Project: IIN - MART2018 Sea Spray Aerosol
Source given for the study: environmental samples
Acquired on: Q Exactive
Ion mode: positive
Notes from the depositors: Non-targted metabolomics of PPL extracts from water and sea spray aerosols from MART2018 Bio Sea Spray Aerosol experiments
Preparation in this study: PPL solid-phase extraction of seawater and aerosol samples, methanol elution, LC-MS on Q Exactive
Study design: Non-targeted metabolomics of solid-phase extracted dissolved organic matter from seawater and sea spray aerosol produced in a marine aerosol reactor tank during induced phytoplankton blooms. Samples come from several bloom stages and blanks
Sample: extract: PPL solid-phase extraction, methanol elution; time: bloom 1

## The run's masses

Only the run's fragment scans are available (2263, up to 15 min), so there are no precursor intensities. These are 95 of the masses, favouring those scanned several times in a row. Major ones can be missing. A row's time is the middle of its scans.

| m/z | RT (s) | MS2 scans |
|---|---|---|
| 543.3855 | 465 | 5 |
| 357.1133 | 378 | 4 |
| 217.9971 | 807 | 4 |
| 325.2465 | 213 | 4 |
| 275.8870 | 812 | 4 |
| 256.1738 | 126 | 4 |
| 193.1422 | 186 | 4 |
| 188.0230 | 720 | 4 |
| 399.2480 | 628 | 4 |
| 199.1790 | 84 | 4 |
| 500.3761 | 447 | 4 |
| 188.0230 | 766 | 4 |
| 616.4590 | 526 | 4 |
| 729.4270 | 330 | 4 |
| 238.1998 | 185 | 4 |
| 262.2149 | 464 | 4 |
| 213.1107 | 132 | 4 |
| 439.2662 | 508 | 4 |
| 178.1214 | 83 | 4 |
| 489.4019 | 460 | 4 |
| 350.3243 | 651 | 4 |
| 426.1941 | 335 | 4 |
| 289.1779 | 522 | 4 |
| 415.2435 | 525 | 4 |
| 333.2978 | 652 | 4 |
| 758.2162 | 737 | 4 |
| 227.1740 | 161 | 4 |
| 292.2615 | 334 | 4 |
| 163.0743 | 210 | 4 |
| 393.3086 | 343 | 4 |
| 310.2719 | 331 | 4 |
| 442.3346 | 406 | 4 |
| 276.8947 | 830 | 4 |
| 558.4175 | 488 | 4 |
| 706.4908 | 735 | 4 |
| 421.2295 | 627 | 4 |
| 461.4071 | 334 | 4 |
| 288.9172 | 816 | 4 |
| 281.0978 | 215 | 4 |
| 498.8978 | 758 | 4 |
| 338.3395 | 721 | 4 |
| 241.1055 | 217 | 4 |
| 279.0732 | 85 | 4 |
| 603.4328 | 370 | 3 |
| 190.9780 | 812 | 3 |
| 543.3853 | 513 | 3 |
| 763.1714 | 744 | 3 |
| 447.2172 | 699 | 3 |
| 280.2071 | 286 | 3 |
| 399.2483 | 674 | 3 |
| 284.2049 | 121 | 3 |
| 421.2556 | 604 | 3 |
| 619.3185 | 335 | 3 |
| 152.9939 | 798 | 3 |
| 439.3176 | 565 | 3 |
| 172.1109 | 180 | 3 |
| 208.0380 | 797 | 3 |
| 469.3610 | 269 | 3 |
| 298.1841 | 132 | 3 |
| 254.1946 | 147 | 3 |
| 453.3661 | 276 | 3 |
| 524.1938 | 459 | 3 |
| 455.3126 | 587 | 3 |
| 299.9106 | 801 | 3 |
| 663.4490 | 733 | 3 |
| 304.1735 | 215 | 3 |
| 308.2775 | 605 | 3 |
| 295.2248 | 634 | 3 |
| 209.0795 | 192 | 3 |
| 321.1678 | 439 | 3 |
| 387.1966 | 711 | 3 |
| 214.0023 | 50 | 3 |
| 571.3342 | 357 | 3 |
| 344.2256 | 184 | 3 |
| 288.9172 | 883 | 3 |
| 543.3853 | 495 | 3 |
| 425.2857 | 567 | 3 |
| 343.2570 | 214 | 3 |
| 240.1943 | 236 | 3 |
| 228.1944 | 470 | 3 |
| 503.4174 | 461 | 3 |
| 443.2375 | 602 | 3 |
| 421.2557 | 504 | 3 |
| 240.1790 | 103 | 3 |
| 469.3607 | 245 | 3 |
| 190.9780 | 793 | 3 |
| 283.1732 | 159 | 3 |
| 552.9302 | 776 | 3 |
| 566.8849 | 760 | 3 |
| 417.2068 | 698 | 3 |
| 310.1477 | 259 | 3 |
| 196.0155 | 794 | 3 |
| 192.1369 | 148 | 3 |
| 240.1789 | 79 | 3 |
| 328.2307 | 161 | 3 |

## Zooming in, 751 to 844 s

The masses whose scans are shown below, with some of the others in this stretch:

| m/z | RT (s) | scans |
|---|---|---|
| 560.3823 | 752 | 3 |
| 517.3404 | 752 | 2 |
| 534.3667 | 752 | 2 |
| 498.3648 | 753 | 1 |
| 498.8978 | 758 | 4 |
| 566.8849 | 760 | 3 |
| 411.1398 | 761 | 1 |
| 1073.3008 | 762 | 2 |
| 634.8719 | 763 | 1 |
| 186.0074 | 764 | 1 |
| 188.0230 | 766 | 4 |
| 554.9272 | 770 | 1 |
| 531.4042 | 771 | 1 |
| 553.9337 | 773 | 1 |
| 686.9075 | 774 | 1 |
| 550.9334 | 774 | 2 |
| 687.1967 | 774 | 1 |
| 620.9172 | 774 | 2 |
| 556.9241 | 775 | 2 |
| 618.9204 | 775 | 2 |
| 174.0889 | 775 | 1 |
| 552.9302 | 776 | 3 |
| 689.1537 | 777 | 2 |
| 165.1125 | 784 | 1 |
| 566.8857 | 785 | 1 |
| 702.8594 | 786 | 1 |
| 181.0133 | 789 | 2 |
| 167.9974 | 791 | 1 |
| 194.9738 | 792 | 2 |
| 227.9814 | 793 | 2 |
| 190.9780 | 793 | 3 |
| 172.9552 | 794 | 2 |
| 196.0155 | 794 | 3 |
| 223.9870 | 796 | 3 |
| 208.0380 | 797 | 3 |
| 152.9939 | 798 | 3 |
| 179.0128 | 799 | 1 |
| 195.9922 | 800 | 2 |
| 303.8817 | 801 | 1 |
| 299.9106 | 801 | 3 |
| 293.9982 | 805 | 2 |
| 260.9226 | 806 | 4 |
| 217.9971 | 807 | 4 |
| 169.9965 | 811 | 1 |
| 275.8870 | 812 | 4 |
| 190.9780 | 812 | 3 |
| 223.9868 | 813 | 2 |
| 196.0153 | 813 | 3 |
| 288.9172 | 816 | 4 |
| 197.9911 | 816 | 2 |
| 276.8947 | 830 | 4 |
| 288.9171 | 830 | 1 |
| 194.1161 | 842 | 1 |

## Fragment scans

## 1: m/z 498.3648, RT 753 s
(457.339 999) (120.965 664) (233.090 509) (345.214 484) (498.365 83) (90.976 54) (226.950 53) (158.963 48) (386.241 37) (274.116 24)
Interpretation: The ion is C26H54NNaO4P+. This ion alone may not settle the call.
Peak assignments:
233.090 C8H19NaO4P+
345.214 C16H35NaO4P+
457.339 C24H51NaO4P+ (loss of C2H3N)
498.365 precursor

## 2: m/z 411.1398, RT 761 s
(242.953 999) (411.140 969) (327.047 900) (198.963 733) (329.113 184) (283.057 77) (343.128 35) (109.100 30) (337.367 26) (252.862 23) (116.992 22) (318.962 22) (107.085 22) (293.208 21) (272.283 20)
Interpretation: Candidate ion formulas, none certain: C17H24N4O6P+, score 0.11. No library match.

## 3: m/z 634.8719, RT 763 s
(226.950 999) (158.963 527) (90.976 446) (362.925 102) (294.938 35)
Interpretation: Reads as salt cluster ion.

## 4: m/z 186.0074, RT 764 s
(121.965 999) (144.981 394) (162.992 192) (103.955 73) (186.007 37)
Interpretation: Reads as inorganic or metal-containing ion.

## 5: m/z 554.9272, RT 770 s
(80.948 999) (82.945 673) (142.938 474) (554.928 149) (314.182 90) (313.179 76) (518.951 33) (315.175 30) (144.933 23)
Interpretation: Reads as inorganic or metal-containing ion.

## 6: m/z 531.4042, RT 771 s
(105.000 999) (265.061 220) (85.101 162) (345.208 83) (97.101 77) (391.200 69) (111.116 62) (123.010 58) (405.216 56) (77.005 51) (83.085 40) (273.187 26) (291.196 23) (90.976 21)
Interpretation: Ion C30H59O5S+, likely [M+H]+ of C30H58O5S; structure open.
Peak assignments:
77.005 C2H5OS+
83.085 C6H11+
85.101 C6H13+
97.101 C7H13+
105.000 C3H5O2S+
111.116 C8H15+
123.010 C3H7O3S+
345.208 C18H33O4S+

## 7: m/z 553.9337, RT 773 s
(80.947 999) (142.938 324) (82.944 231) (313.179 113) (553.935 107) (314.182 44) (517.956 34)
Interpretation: Reads as inorganic or metal-containing ion.

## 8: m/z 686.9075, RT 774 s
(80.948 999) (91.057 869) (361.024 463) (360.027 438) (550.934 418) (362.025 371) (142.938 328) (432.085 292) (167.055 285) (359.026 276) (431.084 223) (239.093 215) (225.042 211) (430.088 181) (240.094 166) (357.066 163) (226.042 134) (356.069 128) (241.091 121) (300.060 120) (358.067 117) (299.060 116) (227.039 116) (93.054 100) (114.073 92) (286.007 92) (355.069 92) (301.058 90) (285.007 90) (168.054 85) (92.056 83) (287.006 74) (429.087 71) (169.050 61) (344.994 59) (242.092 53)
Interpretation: Fragments with one fitting formula: 168.054 C10H6N3+, 93.054 C3H9O3+. No formula scored well. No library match.

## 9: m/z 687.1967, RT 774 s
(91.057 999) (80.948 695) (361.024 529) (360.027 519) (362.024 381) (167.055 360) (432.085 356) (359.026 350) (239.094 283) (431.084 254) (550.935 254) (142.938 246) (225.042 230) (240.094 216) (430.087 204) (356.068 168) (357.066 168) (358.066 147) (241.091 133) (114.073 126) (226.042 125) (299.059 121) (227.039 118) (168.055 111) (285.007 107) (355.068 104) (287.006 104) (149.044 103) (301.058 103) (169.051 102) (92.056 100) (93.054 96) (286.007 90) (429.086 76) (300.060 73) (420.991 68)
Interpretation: Fragments with one fitting formula: 149.044 C5H9O5+, 93.054 C3H9O3+. No formula scored well. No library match.

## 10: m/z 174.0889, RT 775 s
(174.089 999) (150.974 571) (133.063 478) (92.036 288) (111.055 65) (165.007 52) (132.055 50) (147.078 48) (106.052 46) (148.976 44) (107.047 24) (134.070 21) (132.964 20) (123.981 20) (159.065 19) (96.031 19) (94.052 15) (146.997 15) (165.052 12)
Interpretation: Fragments with one fitting formula: 132.055 C7H6N3+. No formula scored well. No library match.

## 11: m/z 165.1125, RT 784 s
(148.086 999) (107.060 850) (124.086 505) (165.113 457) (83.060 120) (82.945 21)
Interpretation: The ion is C8H13N4+.
Peak assignments:
83.060 C4H7N2+ (loss of C4H6N2)
107.060 C6H7N2+ (loss of C2H6N2)
124.086 C6H10N3+ (loss of C2H3N)
148.086 C8H10N3+ (loss of NH3)
165.113 precursor

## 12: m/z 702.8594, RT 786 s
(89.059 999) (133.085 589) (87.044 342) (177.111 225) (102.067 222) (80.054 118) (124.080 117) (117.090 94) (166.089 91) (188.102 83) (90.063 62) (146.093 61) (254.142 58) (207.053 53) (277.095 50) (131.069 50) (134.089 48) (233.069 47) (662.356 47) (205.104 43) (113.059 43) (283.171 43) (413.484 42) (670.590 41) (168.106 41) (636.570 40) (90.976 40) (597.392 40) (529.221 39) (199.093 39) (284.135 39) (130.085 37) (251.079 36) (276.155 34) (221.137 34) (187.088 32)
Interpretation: Fragments with one fitting formula: 133.085 C6H13O3+, 117.090 C6H13O2+, 89.059 C4H9O2+, 87.044 C4H7O2+. Possible markers: 133.085 (polyethylene glycol unit), 89.059 (polyethylene glycol unit). No formula scored well. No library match.

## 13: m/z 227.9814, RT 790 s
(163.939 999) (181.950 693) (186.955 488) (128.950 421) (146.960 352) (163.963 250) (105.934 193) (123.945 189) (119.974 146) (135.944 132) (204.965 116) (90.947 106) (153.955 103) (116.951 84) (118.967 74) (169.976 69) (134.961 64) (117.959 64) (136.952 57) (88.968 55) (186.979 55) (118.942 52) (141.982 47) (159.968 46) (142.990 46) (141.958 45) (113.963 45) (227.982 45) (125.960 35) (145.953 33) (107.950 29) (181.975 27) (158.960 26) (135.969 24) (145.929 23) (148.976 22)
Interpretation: Reads as inorganic or metal-containing ion.

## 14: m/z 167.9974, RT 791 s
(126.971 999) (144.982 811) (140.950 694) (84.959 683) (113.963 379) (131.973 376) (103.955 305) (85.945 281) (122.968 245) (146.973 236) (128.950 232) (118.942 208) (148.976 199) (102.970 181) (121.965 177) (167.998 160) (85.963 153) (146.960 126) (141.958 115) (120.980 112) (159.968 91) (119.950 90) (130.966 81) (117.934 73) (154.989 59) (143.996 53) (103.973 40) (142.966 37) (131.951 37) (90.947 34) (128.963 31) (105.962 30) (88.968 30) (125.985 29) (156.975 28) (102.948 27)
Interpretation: Reads as inorganic or metal-containing ion.

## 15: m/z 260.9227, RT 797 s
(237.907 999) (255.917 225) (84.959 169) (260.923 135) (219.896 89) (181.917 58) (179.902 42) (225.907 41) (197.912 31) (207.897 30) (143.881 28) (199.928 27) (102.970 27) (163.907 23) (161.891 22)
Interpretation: Reads as inorganic or metal-containing ion.

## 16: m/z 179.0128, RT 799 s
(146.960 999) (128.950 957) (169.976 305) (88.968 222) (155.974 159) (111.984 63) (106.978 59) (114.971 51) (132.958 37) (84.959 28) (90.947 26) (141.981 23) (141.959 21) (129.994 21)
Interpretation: Reads as inorganic or metal-containing ion.

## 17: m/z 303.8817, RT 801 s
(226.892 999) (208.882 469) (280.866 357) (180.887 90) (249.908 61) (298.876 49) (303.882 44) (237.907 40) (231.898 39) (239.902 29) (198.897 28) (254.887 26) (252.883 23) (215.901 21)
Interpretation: Reads as inorganic or metal-containing ion.

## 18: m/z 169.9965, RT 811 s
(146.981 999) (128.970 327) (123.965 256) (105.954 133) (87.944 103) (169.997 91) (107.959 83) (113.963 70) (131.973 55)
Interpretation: Reads as inorganic or metal-containing ion.

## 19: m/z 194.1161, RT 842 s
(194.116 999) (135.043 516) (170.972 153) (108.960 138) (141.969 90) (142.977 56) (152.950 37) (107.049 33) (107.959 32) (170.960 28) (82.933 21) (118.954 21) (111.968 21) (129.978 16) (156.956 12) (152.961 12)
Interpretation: The ion is C11H16NO2+.
Peak assignments:
107.049 C7H7O+ (loss of C4H9NO)
135.043 C8H7O2+ (loss of C3H9N)
194.116 precursor
Possible structures for C11H16NO2 [M]+ (probability):
(4-carboxyphenyl)methyl-trimethylazanium, C[N+](C)(C)Cc1ccc(C(=O)O)cc1: 30%
none of these: 70%

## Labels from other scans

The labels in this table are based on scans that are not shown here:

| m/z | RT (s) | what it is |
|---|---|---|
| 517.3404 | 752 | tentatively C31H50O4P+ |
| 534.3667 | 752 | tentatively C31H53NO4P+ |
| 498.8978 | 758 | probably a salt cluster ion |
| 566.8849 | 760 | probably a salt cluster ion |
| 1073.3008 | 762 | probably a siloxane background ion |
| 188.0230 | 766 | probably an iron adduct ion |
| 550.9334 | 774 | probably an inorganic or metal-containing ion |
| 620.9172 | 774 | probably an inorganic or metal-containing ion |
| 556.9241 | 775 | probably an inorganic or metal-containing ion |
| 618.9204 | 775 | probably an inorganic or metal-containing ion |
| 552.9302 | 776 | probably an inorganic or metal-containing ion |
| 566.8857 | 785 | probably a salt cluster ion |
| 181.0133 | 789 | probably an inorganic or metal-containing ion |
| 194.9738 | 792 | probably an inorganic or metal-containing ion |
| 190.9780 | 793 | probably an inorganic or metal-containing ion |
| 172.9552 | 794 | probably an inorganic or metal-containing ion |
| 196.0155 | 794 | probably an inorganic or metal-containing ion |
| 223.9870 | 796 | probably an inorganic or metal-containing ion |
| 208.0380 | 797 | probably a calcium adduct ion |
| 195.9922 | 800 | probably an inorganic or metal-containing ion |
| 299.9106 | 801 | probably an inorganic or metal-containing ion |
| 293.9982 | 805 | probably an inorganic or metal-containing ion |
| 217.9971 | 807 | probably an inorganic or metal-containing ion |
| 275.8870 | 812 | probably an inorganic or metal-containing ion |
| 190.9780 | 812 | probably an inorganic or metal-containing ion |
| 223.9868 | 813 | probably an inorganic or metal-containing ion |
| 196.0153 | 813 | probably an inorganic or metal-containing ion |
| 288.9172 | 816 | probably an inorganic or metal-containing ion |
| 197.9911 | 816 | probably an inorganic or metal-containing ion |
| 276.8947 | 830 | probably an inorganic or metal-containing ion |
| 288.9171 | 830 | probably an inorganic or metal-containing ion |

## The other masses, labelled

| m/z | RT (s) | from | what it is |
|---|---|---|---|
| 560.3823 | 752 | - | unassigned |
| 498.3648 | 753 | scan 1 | probably C26H54NNaO4P+ |
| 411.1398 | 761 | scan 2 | unassigned |
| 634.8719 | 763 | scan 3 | probably a salt cluster ion |
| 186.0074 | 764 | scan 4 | probably an inorganic or metal-containing ion |
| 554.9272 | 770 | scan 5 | probably an inorganic or metal-containing ion |
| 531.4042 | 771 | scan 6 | probably C30H58O5S [M+H]+ |
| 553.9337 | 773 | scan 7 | probably an inorganic or metal-containing ion |
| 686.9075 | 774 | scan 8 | unassigned |
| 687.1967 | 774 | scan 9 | unassigned |
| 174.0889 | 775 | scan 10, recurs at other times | unassigned (perhaps background, or a peak's tail) |
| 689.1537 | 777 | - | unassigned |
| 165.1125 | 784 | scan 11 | C8H13N4+ |
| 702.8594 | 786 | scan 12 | unassigned |
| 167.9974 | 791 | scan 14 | probably an inorganic or metal-containing ion |
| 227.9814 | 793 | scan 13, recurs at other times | probably an inorganic or metal-containing ion (perhaps background, or a peak's tail) |
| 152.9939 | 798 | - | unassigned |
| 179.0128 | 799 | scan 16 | probably an inorganic or metal-containing ion |
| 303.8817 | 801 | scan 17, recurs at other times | probably an inorganic or metal-containing ion (perhaps background, or a peak's tail) |
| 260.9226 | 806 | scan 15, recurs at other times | probably an inorganic or metal-containing ion (perhaps background, or a peak's tail) |
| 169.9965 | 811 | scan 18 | probably an inorganic or metal-containing ion |
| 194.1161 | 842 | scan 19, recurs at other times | C11H16NO2+ (perhaps background, or a peak's tail) |